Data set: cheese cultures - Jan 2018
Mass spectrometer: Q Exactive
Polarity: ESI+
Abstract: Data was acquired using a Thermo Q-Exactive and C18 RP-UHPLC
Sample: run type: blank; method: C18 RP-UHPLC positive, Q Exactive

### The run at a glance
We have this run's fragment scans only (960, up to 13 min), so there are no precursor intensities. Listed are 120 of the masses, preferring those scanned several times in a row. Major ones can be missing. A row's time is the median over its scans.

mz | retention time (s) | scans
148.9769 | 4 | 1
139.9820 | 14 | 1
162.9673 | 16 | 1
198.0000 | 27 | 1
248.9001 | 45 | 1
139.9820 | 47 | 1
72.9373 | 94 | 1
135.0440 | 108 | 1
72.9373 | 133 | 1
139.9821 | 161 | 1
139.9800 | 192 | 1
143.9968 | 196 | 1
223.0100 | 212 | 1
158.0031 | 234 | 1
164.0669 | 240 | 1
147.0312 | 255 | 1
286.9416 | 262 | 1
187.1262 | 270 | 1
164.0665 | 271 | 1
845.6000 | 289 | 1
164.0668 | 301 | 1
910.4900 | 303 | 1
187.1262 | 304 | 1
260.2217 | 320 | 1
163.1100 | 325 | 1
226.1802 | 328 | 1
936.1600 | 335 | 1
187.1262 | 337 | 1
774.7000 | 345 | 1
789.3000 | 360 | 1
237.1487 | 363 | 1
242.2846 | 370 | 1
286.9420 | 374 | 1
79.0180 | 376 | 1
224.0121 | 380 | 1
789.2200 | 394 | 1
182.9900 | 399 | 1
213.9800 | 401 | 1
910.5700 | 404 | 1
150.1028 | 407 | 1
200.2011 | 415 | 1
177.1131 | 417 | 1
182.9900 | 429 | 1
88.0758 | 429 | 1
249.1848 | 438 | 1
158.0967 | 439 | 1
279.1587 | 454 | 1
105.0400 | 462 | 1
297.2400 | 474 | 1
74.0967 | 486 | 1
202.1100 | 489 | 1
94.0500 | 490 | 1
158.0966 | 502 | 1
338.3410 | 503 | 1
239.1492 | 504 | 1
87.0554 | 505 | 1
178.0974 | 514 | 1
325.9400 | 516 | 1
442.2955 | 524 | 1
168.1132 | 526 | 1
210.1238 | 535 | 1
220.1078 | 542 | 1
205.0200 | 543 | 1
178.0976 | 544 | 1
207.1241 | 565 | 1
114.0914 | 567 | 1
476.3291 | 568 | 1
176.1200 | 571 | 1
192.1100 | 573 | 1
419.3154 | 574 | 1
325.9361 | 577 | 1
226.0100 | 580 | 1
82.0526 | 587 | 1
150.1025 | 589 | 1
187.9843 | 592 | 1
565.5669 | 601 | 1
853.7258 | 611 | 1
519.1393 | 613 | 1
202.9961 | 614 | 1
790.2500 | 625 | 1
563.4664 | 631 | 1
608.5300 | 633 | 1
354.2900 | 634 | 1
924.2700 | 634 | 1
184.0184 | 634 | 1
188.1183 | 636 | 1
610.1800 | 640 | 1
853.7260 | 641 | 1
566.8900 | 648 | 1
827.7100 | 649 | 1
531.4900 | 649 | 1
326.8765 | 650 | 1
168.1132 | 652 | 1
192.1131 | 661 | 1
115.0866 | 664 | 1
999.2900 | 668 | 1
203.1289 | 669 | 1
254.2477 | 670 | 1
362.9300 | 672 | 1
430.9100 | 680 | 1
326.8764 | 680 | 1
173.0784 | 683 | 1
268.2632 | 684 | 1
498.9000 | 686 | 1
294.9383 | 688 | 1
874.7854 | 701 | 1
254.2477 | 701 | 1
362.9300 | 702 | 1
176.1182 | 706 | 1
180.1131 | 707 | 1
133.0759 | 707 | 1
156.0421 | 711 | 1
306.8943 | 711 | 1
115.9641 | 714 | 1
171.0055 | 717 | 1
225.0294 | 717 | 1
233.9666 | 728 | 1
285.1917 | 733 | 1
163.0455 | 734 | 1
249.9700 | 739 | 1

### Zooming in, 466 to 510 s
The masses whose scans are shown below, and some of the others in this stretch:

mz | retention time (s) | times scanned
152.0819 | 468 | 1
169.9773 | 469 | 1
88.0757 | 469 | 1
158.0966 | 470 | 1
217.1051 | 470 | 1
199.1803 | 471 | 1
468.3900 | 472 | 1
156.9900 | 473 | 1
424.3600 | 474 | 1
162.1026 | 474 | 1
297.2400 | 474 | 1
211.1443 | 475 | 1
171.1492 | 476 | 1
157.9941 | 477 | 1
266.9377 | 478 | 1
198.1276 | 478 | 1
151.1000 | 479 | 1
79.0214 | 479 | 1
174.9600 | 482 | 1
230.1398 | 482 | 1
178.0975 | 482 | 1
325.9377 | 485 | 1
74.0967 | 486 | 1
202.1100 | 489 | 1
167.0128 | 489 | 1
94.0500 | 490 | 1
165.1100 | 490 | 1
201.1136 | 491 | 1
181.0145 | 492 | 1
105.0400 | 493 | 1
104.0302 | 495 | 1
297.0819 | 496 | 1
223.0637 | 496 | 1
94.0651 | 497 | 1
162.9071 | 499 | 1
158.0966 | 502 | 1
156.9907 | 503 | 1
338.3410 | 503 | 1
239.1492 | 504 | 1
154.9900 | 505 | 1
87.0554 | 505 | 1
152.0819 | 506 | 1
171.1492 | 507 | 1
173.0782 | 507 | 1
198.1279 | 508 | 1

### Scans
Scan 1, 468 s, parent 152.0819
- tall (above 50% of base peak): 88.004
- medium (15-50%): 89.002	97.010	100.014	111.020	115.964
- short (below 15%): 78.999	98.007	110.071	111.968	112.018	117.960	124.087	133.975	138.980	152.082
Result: Best ion formula, uncertain: C7H10N3O+. This spectrum alone may not be enough to confirm it. Much of the strong signal is not assigned to this ion.

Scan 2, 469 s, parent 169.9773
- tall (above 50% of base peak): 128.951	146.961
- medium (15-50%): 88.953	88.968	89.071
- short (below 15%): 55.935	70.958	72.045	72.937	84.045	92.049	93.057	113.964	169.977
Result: Likely inorganic or metal-containing ion. (p = 0.80)

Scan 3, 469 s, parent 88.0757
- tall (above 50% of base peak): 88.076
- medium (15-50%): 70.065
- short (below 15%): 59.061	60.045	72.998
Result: Composition C4H10NO+; not identified further. (p = 0.92).
Ranked candidates: 0.28 Diethanolamine, OCCNCCO as [M+H-H2O]+; 0.05 1,2-dimethylaziridin-2-ol, CN1CC1(C)O as [M+H]+; 0.04 2-(1-Aziridinyl)ethanol, OCCN1CC1 as [M+H]+; 0.63 something else
Fragment ions: 88.076 C4H10NO+ (precursor); 70.065 C4H8N+ (H2O lost); 60.045 C2H6NO+ (C2H4 lost)

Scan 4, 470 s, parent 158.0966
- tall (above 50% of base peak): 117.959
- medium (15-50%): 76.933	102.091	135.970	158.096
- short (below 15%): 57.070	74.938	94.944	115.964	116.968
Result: Likely inorganic or metal-containing ion. (p = 0.80)

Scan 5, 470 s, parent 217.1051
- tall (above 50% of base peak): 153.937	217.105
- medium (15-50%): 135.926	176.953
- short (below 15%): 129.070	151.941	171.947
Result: Likely inorganic or metal-containing ion. (p = 0.80)

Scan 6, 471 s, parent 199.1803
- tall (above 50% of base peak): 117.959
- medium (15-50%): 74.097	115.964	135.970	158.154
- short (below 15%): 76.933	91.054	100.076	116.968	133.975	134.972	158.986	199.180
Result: Best ion formula, uncertain: C11H23N2O+. Much of the strong signal is not assigned to this ion.

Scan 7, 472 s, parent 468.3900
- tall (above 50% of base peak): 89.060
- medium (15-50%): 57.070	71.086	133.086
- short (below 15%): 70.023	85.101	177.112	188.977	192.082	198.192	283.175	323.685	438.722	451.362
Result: [M+NH4]+ of C24H50O7; a weak lead is Hexaethylene glycol monododecyl ether, CCCCCCCCCCCCOCCOCCOCCOCCOCCOCCO or something close to it. (p = 0.55). Likely class: Organooxygen compounds.
Fragment ions: 451.362 C24H51O7+ (NH3 lost); 283.175 C12H27O7+; 85.101 C6H13+; 71.086 C5H11+; 57.070 C4H9+

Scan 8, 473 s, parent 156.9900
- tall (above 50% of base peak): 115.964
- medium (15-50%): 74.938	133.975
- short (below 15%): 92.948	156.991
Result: Likely inorganic or metal-containing ion. (p = 0.80)

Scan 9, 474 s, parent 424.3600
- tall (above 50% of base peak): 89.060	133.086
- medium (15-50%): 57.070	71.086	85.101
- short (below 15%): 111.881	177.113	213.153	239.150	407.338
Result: [M+NH4]+ of C22H46O6; a weak lead is Laureth-5, CCCCCCCCCCCCOCCOCCOCCOCCOCCO or something close to it. (p = 0.68). Likely class: Organooxygen compounds.
Fragment ions: 407.338 C22H47O6+ (NH3 lost); 239.150 C10H23O6+; 85.101 C6H13+; 71.086 C5H11+; 57.070 C4H9+

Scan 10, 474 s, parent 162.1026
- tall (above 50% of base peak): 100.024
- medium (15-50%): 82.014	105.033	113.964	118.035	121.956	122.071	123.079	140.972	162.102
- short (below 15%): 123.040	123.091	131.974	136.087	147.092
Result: Best ion formula, uncertain: C9H12N3+. This spectrum alone may not be enough to confirm it. Much of the strong signal is not assigned to this ion.

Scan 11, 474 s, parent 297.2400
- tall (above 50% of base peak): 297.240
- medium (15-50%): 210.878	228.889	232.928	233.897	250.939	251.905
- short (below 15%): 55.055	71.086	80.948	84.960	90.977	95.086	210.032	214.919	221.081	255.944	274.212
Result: Likely inorganic or metal-containing ion. (p = 0.80)

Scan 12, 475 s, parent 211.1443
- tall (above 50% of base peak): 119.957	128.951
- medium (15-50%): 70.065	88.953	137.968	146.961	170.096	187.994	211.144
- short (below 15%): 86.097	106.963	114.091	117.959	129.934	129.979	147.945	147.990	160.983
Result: Best ion formula, uncertain: C11H19N2O2+. Much of the strong signal is not assigned to this ion.

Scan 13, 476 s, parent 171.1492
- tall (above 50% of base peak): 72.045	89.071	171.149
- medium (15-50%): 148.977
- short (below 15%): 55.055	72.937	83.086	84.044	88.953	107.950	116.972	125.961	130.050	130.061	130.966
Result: Tentatively 3-Cyclohexyl-1,1-dimethylurea, CN(C)C(=O)NC1CCCCC1 (C9H18N2O, [M+H]+). (p = 0.57).
Ranked candidates for C9H18N2O [M+H]+: 0.57 3-Cyclohexyl-1,1-dimethylurea, CN(C)C(=O)NC1CCCCC1; 0.43 something else
Fragment ions: 171.149 C9H19N2O+ (precursor); 89.071 C3H9N2O+ (C6H10 lost); 84.044 C4H6NO+ (C5H13N lost); 83.086 C6H11+ (C3H8N2O lost); 72.045 C3H6NO+ (C6H13N lost); 55.055 C4H7+

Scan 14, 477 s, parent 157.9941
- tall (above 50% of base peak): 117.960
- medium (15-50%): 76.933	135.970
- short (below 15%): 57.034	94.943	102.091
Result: Likely inorganic or metal-containing ion. (p = 0.80)

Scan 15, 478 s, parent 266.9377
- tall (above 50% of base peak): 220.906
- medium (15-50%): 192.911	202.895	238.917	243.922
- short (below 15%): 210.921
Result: Likely inorganic or metal-containing ion. (p = 0.80)

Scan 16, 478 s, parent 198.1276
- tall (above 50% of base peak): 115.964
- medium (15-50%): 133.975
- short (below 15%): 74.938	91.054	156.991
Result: Composition C14H16N+; not identified further. This scan alone may not settle the call. Much of the strong signal is not assigned to this ion.

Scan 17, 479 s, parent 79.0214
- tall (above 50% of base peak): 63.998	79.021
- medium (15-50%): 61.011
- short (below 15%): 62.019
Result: [M+H]+ of C2H6OS: Dimethyl sulfoxide, C[S+](C)[O-]. (p = 0.90).
Ranked candidates for C2H6OS [M+H]+: 0.90 Dimethyl sulfoxide, C[S+](C)[O-]; 0.10 something else
Fragment ions: 79.021 C2H7OS+ (precursor); 61.011 C2H5S+ (H2O lost)

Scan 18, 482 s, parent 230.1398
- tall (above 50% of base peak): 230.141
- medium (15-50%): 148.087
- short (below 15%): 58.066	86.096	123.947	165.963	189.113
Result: Composition C12H16N5+; not identified further. This scan alone may not settle the call. (p = 0.98).
Fragment ions: 230.141 C12H16N5+ (precursor); 189.113 C10H13N4+ (C2H3N lost); 148.087 C8H10N3+ (C4H6N2 lost); 86.096 C5H12N+; 58.066 C3H8N+

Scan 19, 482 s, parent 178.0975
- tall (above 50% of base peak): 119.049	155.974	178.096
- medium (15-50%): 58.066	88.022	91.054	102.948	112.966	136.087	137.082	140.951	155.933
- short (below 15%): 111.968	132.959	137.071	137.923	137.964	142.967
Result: Best ion formula, uncertain: C9H12N3O+. This spectrum alone may not be enough to confirm it.

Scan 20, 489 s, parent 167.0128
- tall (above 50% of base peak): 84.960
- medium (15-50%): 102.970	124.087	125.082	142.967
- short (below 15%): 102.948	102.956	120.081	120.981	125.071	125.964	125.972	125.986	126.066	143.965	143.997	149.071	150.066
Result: Probably not a sample metabolite as such: calcium adduct ion, CaC5H7N2O2+. (p = 0.89)

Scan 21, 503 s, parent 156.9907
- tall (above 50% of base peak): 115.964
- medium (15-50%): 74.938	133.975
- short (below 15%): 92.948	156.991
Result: Likely inorganic or metal-containing ion. (p = 0.80)

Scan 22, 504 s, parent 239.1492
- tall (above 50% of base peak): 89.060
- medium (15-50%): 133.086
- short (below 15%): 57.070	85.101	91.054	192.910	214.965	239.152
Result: Likely pentaethylene glycol, OCCOCCOCCOCCOCCO (C10H22O6, [M+H]+). (p = 0.80). Likely class: Organooxygen compounds. This scan alone may not settle the call.
Ranked candidates for C10H22O6 [M+H]+: 0.80 pentaethylene glycol, OCCOCCOCCOCCOCCO; 0.20 something else
Fragment ions: 239.152 C10H23O6+ (precursor); 133.086 C6H13O3+ from *CCOCCOCCO; 91.054 C7H7+; 89.060 C4H9O2+ from *CCOCCO; 85.101 C6H13+; 57.070 C4H9+

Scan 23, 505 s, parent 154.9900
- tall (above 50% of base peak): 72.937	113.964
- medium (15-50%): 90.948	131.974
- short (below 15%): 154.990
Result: Likely inorganic or metal-containing ion. (p = 0.80)

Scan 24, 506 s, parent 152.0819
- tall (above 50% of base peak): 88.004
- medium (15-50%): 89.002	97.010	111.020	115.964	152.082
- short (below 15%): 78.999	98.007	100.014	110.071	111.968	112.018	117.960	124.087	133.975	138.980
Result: Best ion formula, uncertain: C7H10N3O+. This spectrum alone may not be enough to confirm it. Much of the strong signal is not assigned to this ion.

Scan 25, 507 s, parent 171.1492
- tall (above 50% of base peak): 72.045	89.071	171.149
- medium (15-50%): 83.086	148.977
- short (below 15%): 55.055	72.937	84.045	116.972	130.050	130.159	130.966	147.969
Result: Tentatively 3-Cyclohexyl-1,1-dimethylurea, CN(C)C(=O)NC1CCCCC1 (C9H18N2O, [M+H]+). (p = 0.58).
Ranked candidates for C9H18N2O [M+H]+: 0.58 3-Cyclohexyl-1,1-dimethylurea, CN(C)C(=O)NC1CCCCC1; 0.42 something else
Fragment ions: 171.149 C9H19N2O+ (precursor); 89.071 C3H9N2O+ (C6H10 lost); 84.045 C4H6NO+ (C5H13N lost); 83.086 C6H11+ (C3H8N2O lost); 72.045 C3H6NO+ (C6H13N lost); 55.055 C4H7+

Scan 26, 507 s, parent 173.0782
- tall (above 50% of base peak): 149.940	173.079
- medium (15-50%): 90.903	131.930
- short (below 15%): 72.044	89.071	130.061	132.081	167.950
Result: Likely inorganic or metal-containing ion. (p = 0.80)

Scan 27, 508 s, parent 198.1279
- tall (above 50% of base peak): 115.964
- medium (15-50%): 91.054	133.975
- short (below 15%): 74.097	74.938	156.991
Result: Composition C14H16N+; not identified further. This scan alone may not settle the call. Much of the strong signal is not assigned to this ion.

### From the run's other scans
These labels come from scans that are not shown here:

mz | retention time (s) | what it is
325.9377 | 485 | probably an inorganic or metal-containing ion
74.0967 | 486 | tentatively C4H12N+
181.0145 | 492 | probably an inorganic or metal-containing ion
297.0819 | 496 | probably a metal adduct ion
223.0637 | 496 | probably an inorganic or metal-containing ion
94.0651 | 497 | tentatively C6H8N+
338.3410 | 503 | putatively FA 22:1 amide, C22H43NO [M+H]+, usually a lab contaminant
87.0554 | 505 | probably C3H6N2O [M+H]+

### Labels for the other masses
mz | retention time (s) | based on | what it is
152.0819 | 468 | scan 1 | tentatively C7H10N3O+ (the spectrum may be mixed)
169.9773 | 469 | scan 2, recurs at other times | probably an inorganic or metal-containing ion (perhaps background, or a peak's tail)
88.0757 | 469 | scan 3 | C4H10NO+
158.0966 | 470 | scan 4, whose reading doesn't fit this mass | no label
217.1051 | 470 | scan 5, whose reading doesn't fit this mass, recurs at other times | no label (perhaps background, or a peak's tail)
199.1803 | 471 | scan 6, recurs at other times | tentatively C11H23N2O+ (the spectrum may be mixed) (perhaps background, or a peak's tail)
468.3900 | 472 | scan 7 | tentatively Hexaethylene glycol monododecyl ether or an isomer, C24H50O7 [M+NH4]+, usually a lab contaminant
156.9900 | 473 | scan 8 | probably an inorganic or metal-containing ion
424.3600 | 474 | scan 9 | tentatively Laureth-5 or an isomer, C22H46O6 [M+NH4]+, usually a lab contaminant
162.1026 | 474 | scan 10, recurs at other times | tentatively C9H12N3+ (the spectrum may be mixed) (perhaps background, or a peak's tail)
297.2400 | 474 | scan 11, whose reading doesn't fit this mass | no label
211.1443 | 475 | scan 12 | tentatively C11H19N2O2+ (the spectrum may be mixed)
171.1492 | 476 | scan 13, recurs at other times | tentatively 3-Cyclohexyl-1,1-dimethylurea, C9H18N2O [M+H]+ (perhaps background, or a peak's tail)
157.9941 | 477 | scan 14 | probably an inorganic or metal-containing ion
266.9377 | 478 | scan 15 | probably an inorganic or metal-containing ion
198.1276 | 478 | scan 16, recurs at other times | probably C14H16N+ (the spectrum may be mixed) (perhaps background, or a peak's tail)
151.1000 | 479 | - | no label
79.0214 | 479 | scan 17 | Dimethyl sulfoxide, C2H6OS [M+H]+, usually a lab contaminant
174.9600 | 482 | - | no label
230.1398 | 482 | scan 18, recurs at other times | probably C12H16N5+ (perhaps background, or a peak's tail)
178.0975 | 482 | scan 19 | tentatively C9H12N3O+
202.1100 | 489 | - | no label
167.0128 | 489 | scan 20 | probably a calcium adduct ion
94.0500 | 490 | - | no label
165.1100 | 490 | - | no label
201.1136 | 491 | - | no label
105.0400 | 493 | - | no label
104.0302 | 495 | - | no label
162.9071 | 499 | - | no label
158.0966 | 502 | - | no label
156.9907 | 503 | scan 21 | probably an inorganic or metal-containing ion
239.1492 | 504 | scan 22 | likely pentaethylene glycol, C10H22O6 [M+H]+, usually a lab contaminant
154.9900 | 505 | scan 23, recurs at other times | probably an inorganic or metal-containing ion (perhaps background, or a peak's tail)
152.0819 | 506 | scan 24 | tentatively C7H10N3O+ (the spectrum may be mixed)
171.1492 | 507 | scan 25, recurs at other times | tentatively 3-Cyclohexyl-1,1-dimethylurea, C9H18N2O [M+H]+ (perhaps background, or a peak's tail)
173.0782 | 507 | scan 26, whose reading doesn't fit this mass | no label
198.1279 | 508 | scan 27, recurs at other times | probably C14H16N+ (the spectrum may be mixed) (perhaps background, or a peak's tail)